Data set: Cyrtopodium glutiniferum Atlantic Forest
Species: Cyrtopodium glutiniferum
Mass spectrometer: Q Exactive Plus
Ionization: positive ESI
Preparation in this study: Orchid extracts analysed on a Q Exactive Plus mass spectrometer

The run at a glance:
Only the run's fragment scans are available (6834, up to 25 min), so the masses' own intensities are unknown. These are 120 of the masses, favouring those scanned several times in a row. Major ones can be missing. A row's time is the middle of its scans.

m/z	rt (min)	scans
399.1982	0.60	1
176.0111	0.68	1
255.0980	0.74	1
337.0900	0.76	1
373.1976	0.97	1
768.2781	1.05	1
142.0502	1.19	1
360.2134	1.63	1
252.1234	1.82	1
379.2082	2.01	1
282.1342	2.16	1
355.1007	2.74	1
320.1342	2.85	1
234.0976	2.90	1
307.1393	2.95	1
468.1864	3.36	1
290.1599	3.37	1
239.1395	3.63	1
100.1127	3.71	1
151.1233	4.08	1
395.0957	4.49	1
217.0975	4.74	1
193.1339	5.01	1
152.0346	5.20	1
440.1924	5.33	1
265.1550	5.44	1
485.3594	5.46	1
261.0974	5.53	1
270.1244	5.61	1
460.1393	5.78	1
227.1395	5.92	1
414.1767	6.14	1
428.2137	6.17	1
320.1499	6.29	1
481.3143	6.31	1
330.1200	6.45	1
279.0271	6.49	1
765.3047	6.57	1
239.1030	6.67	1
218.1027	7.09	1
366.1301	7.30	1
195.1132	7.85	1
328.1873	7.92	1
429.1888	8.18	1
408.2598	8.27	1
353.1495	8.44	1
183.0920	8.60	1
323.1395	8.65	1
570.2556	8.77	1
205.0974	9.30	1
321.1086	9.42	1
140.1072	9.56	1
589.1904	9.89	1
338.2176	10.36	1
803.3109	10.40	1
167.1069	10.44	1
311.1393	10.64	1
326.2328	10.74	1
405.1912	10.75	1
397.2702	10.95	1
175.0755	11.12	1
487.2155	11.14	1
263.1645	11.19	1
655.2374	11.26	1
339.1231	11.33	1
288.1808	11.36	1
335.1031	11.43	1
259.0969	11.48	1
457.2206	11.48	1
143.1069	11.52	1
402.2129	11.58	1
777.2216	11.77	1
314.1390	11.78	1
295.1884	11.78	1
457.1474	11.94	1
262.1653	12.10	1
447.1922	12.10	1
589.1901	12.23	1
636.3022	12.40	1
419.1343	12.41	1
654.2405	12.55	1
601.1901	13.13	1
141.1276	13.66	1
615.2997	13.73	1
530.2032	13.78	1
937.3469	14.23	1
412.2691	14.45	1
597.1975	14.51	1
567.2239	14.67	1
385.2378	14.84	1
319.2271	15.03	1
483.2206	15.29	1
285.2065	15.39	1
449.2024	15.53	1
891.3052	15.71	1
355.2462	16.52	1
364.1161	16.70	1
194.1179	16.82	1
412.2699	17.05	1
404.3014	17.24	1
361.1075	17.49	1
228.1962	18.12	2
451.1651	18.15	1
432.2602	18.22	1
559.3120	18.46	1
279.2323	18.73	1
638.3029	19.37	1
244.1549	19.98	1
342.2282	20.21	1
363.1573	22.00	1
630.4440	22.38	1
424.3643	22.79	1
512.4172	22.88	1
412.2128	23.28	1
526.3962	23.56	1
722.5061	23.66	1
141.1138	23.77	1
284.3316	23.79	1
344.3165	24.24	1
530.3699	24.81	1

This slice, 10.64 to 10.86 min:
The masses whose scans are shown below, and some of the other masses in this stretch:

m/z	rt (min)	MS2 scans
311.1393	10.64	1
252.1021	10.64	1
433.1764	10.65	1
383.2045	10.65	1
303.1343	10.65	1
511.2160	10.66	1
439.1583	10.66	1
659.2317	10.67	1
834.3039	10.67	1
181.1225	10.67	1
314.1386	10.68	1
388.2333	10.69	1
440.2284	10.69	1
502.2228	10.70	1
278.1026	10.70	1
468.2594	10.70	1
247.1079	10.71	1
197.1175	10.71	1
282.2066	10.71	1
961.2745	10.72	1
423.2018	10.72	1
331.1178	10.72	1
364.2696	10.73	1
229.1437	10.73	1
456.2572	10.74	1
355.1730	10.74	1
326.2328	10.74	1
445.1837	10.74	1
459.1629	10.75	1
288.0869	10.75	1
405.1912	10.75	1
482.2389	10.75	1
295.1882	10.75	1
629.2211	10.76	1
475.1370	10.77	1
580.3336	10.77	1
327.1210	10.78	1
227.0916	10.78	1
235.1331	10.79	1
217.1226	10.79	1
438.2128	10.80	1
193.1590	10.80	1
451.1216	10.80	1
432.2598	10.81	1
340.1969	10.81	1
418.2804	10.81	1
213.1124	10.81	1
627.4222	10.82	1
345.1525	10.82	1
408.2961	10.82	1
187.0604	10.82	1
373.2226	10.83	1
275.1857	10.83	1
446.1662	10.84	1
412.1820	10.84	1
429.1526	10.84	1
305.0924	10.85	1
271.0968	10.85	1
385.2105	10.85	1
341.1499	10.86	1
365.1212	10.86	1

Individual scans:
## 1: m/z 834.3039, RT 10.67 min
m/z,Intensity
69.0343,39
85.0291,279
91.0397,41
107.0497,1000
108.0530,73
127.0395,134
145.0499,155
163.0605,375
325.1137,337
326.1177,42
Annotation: Ion formula probably C36H52NO21+.
Peaks:
85.0291 C4H5O2+
91.0397 C3H7O3+
107.0497 C7H7O+
127.0395 C6H7O3+
145.0499 C6H9O4+
163.0605 C6H11O5+
325.1137 C12H21O10+

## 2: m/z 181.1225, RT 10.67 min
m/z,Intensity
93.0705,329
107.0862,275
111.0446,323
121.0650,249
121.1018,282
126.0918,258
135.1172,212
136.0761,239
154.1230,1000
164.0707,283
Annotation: The ion is C11H17O2+.
Peaks:
93.0705 C7H9+
107.0862 C8H11+
111.0446 C6H7O2+
121.0650 C8H9O+
121.1018 C9H13+
135.1172 C10H15+

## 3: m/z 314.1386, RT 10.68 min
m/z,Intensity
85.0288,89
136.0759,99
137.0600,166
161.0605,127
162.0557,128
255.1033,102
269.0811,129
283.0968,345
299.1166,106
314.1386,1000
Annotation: Ion formula probably C18H20NO4+.
Peaks:
85.0288 C4H5O2+
136.0759 C8H10NO+
137.0600 C8H9O2+
161.0605 C10H9O2+
162.0557 C9H8NO2+
255.1033 C16H15O3+
299.1166 C17H17NO4+•
314.1386 precursor

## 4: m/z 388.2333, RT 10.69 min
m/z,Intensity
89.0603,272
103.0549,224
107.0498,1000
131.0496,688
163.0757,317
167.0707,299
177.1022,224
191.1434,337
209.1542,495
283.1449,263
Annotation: Ion formula probably C19H34NO7+.
Peaks:
89.0603 C4H9O2+
103.0549 C8H7+
107.0498 C7H7O+
131.0496 C9H7O+
163.0757 C10H11O2+
167.0707 C9H11O3+
191.1434 C13H19O+
209.1542 C13H21O2+

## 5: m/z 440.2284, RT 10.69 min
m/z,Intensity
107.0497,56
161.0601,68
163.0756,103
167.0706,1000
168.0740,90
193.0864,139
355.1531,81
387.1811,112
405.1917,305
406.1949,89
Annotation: Tentatively 5,5'-Dimethoxysecoisolariciresinol, COc1cc(CC(CO)C(CO)Cc2cc(OC)c(O)c(OC)c2)cc(OC)c1O (C22H30O8, [M+NH4]+). Likely class: Dibenzylbutane lignans.
Candidates for C22H30O8 [M+NH4]+, with the chance of each:
5,5'-Dimethoxysecoisolariciresinol, COc1cc(CC(CO)C(CO)Cc2cc(OC)c(O)c(OC)c2)cc(OC)c1O 0.52
other 0.48
Peaks:
107.0497 C7H7O+
161.0601 C10H9O2+
163.0756 C10H11O2+
167.0706 C9H11O3+
193.0864 C11H13O3+
387.1811 C22H27O6+
405.1917 C22H29O7+

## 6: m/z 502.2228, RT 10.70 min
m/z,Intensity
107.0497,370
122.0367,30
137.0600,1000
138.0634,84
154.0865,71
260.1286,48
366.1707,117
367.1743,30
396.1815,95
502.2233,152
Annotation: Fragments with one fitting formula: 154.0865 C8H12NO2+, 107.0497 C7H7O+. No confident formula. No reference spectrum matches.

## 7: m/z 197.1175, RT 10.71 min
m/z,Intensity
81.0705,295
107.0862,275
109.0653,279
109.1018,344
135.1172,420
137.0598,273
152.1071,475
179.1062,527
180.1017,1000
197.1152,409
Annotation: The ion is C11H17O3+.
Peaks:
81.0705 C6H9+
107.0862 C8H11+
109.0653 C7H9O+
109.1018 C8H13+
135.1172 C10H15+
137.0598 C8H9O2+

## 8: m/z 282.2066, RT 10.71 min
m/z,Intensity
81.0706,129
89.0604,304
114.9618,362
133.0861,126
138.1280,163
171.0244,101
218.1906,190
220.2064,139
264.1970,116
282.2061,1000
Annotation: Precursor loses H2O to 264.1970, CH2O2 + H2O to 218.1906. Fragments with one fitting formula: 138.1280 C9H16N+, 133.0861 C6H13O3+, 89.0604 C4H9O2+, 81.0706 C6H9+. Possible markers: 133.0861 (polyethylene glycol unit), 89.0604 (polyethylene glycol unit). No confident formula. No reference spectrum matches.

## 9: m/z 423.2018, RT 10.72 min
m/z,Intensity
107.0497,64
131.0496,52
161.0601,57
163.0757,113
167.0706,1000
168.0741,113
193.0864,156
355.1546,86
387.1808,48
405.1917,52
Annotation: Elutes with scan 5, and together they fit one molecule, C22H30O8, as [M+NH4]+ there and [M+H]+ here. Tentatively 5,5'-Dimethoxysecoisolariciresinol, COc1cc(CC(CO)C(CO)Cc2cc(OC)c(O)c(OC)c2)cc(OC)c1O (C22H30O8, [M+H]+).
Candidates for C22H30O8 [M+H]+, with the chance of each:
5,5'-Dimethoxysecoisolariciresinol, COc1cc(CC(CO)C(CO)Cc2cc(OC)c(O)c(OC)c2)cc(OC)c1O 0.57
other 0.43
Peaks:
107.0497 C7H7O+
131.0496 C9H7O+
161.0601 C10H9O2+
163.0757 C10H11O2+
167.0706 C9H11O3+
193.0864 C11H13O3+
405.1917 C22H29O7+

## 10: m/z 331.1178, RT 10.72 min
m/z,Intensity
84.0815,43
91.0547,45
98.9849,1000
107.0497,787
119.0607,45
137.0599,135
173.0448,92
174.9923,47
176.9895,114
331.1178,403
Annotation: Ion formula probably C18H19O6+.

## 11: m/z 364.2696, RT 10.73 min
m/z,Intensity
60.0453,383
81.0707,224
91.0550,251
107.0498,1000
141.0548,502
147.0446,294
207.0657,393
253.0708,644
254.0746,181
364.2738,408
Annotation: Fragments with one fitting formula: 107.0498 C7H7O+, 91.0550 C7H7+, 81.0707 C6H9+. Possible markers: 91.0550 (benzyl or tropylium). No confident formula. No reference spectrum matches.

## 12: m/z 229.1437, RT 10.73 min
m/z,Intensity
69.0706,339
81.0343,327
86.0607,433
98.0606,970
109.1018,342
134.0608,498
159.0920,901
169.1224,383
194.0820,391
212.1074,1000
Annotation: Precursor loses C2H4O2 to 169.1224. Fragments with one fitting formula: 159.0920 C10H11N2+, 109.1018 C8H13+, 81.0343 C5H5O+, 69.0706 C5H9+. Possible markers: 159.0920 (tryptophan immonium). No confident formula. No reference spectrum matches.

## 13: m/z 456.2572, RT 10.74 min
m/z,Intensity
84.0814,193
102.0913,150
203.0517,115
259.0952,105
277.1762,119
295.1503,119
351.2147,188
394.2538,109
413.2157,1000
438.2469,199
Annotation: Ion formula probably C21H39NNaO8+. Another ion of the same compound would help confirm this.
Peaks:
84.0814 C5H10N+
102.0913 C5H12NO+
413.2157 C19H34NaO8+

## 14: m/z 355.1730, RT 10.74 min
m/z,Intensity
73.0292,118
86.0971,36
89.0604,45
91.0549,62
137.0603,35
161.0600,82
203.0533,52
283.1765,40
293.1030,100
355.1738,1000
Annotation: Fragments with one fitting formula: 137.0603 C8H9O2+, 91.0549 C7H7+, 89.0604 C4H9O2+, 86.0971 C5H12N+, 73.0292 C3H5O2+. Possible markers: 91.0549 (benzyl or tropylium), 89.0604 (polyethylene glycol unit), 86.0971 (leucine or isoleucine immonium). No confident formula. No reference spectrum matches.

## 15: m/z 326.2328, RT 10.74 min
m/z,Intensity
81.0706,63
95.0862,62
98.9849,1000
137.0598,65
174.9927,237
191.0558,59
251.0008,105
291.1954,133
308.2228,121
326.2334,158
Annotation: Ion C18H32NO4+, likely [M+H]+ of C18H31NO4; structure open. Some main peaks are unassigned, so the spectrum may be mixed.

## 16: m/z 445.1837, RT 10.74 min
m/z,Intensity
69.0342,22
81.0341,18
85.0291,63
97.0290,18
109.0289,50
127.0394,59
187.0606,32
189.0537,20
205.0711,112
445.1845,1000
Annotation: Elutes with scan 5, and the two masses fit one molecule, C22H30O8, as [M+NH4]+ there and [M+Na]+ here. So this ion is probably C22H30NaO8+.
Peaks:
69.0342 C4H5O+
81.0341 C5H5O+
85.0291 C4H5O2+
97.0290 C5H5O2+
109.0289 C6H5O2+
127.0394 C6H7O3+
187.0606 C8H11O5+
189.0537 C9H10NaO3+
205.0711 C8H13O6+
445.1845 precursor

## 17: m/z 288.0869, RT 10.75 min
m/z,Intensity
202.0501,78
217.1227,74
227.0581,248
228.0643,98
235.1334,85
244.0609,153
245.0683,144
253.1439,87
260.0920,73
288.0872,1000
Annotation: Ion C15H14NO5+, likely [M+H]+ of C15H13NO5; structure open.

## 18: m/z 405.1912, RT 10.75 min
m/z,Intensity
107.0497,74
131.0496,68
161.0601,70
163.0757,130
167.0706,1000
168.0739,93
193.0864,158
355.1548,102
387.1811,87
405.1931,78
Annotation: Comes out with scan 5, and the two masses fit one molecule, C22H30O8, as [M+NH4]+ there and [M+H-H2O]+ here. So this ion is probably C22H29O7+.
Peaks:
107.0497 C7H7O+
131.0496 C9H7O+
161.0601 C10H9O2+
163.0757 C10H11O2+
167.0706 C9H11O3+
193.0864 C11H13O3+
355.1548 C21H23O5+
387.1811 C22H27O6+
405.1931 precursor

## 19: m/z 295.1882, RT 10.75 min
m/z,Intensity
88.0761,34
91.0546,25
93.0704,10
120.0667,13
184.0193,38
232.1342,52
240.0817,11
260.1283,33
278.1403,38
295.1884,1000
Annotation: Fragments with one fitting formula: 93.0704 C7H9+, 91.0546 C7H7+, 88.0761 C4H10NO+. Possible markers: 91.0546 (benzyl or tropylium). No confident formula. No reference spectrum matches.

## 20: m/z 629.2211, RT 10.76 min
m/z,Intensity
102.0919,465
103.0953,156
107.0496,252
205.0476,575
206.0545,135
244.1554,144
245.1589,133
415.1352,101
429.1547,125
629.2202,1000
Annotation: Fragments with one fitting formula: 107.0496 C7H7O+, 102.0919 C5H12NO+. No confident formula. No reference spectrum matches.

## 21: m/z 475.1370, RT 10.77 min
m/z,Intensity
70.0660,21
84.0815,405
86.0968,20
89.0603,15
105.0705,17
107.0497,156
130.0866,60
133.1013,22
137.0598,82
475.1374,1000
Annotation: Fragments with one fitting formula: 130.0866 C6H12NO2+, 107.0497 C7H7O+, 86.0968 C5H12N+, 84.0815 C5H10N+, 70.0660 C4H8N+. Possible markers: 84.0815 (lysine or pipecolate immonium). No confident formula. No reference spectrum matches.

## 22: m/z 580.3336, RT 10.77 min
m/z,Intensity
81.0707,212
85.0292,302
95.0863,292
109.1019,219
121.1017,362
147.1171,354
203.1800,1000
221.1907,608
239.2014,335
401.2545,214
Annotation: Ion C27H50NO12+, likely [M+NH4]+ of C27H46O12; structure open.
Peaks:
81.0707 C6H9+
85.0292 C4H5O2+
95.0863 C7H11+
109.1019 C8H13+
121.1017 C9H13+
147.1171 C11H15+
203.1800 C15H23+
221.1907 C15H25O+
239.2014 C15H27O2+
401.2545 C21H37O7+

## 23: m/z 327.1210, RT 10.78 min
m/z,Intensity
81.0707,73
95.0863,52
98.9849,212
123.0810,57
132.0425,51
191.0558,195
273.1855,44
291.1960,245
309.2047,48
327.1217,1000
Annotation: Fragments with one fitting formula: 123.0810 C8H11O+, 95.0863 C7H11+, 81.0707 C6H9+. No confident formula. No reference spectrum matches.

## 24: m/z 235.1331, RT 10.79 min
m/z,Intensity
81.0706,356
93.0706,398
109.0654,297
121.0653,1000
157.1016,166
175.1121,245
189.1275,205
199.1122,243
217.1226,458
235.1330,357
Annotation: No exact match. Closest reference: Rupestonic acid, C=C(C(=O)O)C1CCC(C)C2CC(=O)C(C)=C2C1 ([M+H]+ 249.1485), shifted by -14.0157 (-CH2). 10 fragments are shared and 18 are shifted. So [M+H]+ of C14H18O3. The formula is firmer than the structure.
Peaks:
81.0706 C6H9+
93.0706 C7H9+
109.0654 C7H9O+
121.0653 C8H9O+
157.1016 C12H13+
175.1121 C12H15O+
189.1275 C13H17O+
199.1122 C14H15O+
217.1226 C14H17O2+
235.1330 precursor

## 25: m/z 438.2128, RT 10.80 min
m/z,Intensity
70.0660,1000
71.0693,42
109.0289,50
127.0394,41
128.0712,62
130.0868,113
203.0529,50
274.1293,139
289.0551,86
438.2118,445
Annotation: Fragments with one fitting formula: 130.0868 C6H12NO2+, 128.0712 C6H10NO2+, 70.0660 C4H8N+. Possible markers: 70.0660 (proline immonium). No confident formula. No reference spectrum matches.

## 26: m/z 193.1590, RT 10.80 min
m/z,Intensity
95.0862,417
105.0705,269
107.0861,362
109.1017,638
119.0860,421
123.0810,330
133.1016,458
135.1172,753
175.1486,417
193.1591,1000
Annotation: The ion is C13H21O+.
Candidates for C13H20O [M+H]+, with the chance of each:
Ionone, CC(=O)C=CC1C(C)=CCCC1(C)C 0.12
other 0.88
Peaks:
95.0862 C7H11+
105.0705 C8H9+
107.0861 C8H11+
109.1017 C8H13+
119.0860 C9H11+
123.0810 C8H11O+
133.1016 C10H13+
135.1172 C10H15+
175.1486 C13H19+
193.1591 precursor

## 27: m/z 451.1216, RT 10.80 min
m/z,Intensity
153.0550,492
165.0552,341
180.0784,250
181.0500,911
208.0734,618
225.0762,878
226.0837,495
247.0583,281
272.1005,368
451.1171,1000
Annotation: Fragments with one fitting formula: 153.0550 C8H9O3+. No confident formula. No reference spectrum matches.

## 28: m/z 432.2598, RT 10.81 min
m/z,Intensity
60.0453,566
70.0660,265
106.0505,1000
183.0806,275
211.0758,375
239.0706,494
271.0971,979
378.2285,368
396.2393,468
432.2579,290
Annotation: Ion C21H38NO8+, likely [M+H]+ of C21H37NO8; structure open.
Peaks:
60.0453 C2H6NO+
70.0660 C4H8N+
106.0505 C3H8NO3+
183.0806 C13H11O+
211.0758 C14H11O2+
378.2285 C21H32NO5+
396.2393 C21H34NO6+
432.2579 precursor

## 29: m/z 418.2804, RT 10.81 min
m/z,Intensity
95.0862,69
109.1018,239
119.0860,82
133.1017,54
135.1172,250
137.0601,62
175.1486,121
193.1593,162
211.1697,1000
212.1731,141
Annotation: Ion C21H40NO7+, likely [M+NH4]+ of C21H36O7; structure open.
Peaks:
95.0862 C7H11+
109.1018 C8H13+
119.0860 C9H11+
133.1017 C10H13+
135.1172 C10H15+
137.0601 C8H9O2+
175.1486 C13H19+
193.1593 C13H21O+
211.1697 C13H23O2+

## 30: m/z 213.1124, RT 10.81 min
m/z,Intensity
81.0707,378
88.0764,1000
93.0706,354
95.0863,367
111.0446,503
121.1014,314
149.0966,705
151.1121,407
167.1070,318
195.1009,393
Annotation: Precursor loses CH2O2 to 167.1070, CH2O2 + H2O to 149.0966, C5H8O4 to 81.0707. Fragments with one fitting formula: 151.1121 C10H15O+, 149.0966 C10H13O+, 121.1014 C9H13+, 111.0446 C6H7O2+, 95.0863 C7H11+, 93.0706 C7H9+, 88.0764 C4H10NO+, 81.0707 C6H9+. No confident formula. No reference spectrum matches.

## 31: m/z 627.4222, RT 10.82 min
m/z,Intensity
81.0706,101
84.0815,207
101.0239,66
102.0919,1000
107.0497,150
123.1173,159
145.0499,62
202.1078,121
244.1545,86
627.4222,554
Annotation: Formula candidates: C33H59N2O9+, score 0.52. Under C33H59N2O9+: assigned product ions: 202.1078 C9H16NO4+, 145.0499 C6H9O4+, 123.1173 C9H15+, 107.0497 C7H7O+, 102.0919 C5H12NO+, 101.0239 C4H5O3+, 84.0815 C5H10N+, 81.0706 C6H9+. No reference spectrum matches.

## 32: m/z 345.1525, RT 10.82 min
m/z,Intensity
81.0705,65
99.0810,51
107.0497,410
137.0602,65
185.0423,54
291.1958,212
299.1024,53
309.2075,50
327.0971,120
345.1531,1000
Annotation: Ion C14H26NaO8+, likely [M+Na]+ of C14H26O8; structure open.
Peaks:
81.0705 C6H9+
99.0810 C6H11O+
107.0497 C7H7O+
137.0602 C8H9O2+
185.0423 C6H10NaO5+
345.1531 precursor

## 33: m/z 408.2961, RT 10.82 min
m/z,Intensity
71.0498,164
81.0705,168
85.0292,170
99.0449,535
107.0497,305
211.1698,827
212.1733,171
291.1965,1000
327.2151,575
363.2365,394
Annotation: Ion C20H42NO7+, likely [M+NH4]+ of C20H38O7; structure open. A better scan would help confirm this.
Peaks:
71.0498 C4H7O+
81.0705 C6H9+
85.0292 C4H5O2+
99.0449 C5H7O2+
107.0497 C7H7O+
211.1698 C13H23O2+
291.1965 C18H27O3+

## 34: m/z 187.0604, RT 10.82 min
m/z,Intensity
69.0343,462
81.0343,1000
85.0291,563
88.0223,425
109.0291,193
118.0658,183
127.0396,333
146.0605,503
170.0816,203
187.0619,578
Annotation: The ion is C8H11O5+. A better scan would help confirm this.
Candidates for C8H12O6 [M+H-H2O]+, with the chance of each:
CC(=O)OC1C(O)C2COC(O2)C1O 0.11
CC(=O)OC1C2OCC(O2)C(O)C1O 0.09
other 0.80
Peaks:
69.0343 C4H5O+
81.0343 C5H5O+
85.0291 C4H5O2+
109.0291 C6H5O2+
127.0396 C6H7O3+
187.0619 precursor

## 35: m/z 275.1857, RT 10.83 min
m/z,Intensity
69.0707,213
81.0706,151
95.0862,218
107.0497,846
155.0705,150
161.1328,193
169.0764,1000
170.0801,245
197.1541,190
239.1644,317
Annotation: Ion C14H27O5+, likely [M+H]+ of C14H26O5; structure open.
Peaks:
69.0707 C5H9+
81.0706 C6H9+
95.0862 C7H11+
107.0497 C7H7O+
161.1328 C12H17+
197.1541 C12H21O2+
239.1644 C14H23O3+

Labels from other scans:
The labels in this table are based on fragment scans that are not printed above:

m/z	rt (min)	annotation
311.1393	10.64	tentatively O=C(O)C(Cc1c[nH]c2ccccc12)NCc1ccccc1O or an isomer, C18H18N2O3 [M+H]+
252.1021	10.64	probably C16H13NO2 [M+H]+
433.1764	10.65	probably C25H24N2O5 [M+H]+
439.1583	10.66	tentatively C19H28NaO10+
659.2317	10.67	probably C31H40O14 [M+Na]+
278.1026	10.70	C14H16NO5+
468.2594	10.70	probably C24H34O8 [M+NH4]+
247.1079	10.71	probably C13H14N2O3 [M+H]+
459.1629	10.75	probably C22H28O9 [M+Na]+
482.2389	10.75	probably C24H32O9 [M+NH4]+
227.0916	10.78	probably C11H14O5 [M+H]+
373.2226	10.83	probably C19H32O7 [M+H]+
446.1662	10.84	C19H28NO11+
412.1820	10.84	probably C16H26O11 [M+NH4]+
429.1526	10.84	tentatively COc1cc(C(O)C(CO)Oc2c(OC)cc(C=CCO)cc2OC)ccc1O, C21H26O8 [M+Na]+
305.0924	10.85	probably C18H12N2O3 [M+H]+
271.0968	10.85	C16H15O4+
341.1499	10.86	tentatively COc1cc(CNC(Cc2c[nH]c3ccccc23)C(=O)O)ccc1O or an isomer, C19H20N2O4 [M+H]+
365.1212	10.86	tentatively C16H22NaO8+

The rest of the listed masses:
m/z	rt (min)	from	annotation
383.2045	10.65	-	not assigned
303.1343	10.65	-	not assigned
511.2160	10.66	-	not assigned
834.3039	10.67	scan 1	tentatively C36H52NO21+
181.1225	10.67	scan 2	C11H17O2+
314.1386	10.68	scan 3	tentatively C18H20NO4+
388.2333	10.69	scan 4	tentatively C19H34NO7+
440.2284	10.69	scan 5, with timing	probably [M+NH4]+ of the molecule that gives 423.2018 (tentatively 5,5'-Dimethoxysecoisolariciresinol)
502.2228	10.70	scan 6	not assigned
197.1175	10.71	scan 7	C11H17O3+
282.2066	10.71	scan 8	not assigned
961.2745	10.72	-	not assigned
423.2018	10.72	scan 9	tentatively 5,5'-Dimethoxysecoisolariciresinol, C22H30O8 [M+H]+
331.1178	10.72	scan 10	tentatively C18H19O6+
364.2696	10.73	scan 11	not assigned
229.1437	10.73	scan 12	not assigned
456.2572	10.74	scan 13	tentatively C21H39NNaO8+
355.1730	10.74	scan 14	not assigned
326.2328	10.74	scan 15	probably C18H31NO4 [M+H]+ (the spectrum may be mixed)
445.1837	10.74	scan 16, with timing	probably [M+Na]+ of the molecule that gives 423.2018 (tentatively 5,5'-Dimethoxysecoisolariciresinol)
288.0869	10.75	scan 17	probably C15H13NO5 [M+H]+
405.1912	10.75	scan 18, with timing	probably [M+H-H2O]+ of the molecule that gives 423.2018 (tentatively 5,5'-Dimethoxysecoisolariciresinol)
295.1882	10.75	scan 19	not assigned
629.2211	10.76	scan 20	not assigned
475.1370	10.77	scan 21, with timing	probably [M+K]+ of the molecule that gives 459.1629 (C22H28O9)
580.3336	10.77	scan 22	probably C27H46O12 [M+NH4]+
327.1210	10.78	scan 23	not assigned
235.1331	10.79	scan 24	probably C14H18O3 [M+H]+
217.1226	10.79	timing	probably [M+H-H2O]+ of the molecule that gives 235.1331 (C14H18O3)
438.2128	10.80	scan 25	not assigned
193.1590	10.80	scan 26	C13H21O+
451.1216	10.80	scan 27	not assigned
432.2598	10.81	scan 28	probably C21H37NO8 [M+H]+
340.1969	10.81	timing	probably [M+NH4]+ of the molecule that gives 345.1525 (C14H26O8)
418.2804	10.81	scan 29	probably C21H36O7 [M+NH4]+
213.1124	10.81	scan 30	not assigned
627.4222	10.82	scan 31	not assigned
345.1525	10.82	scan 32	probably C14H26O8 [M+Na]+
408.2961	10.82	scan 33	probably C20H38O7 [M+NH4]+
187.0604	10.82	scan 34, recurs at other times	probably C8H11O5+ (perhaps background, or a peak's tail)
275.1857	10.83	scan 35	probably C14H26O5 [M+H]+
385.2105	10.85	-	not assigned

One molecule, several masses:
- At 10.72 min, 4 masses probably come from one molecule, tentatively 5,5'-Dimethoxysecoisolariciresinol (C22H30O8): 423.2018 [M+H]+, 445.1837 [M+Na]+, 440.2284 [M+NH4]+ and 405.1912 [M+H-H2O]+.
- At 10.75 min, 2 masses probably come from one molecule, C22H28O9: 459.1629 [M+Na]+ and 475.1370 [M+K]+.
- At 10.79 min, 2 masses probably come from one molecule, C14H18O3: 235.1331 [M+H]+ and 217.1226 [M+H-H2O]+.
- At 10.82 min, 2 masses probably come from one molecule, C14H26O8: 345.1525 [M+Na]+ and 340.1969 [M+NH4]+.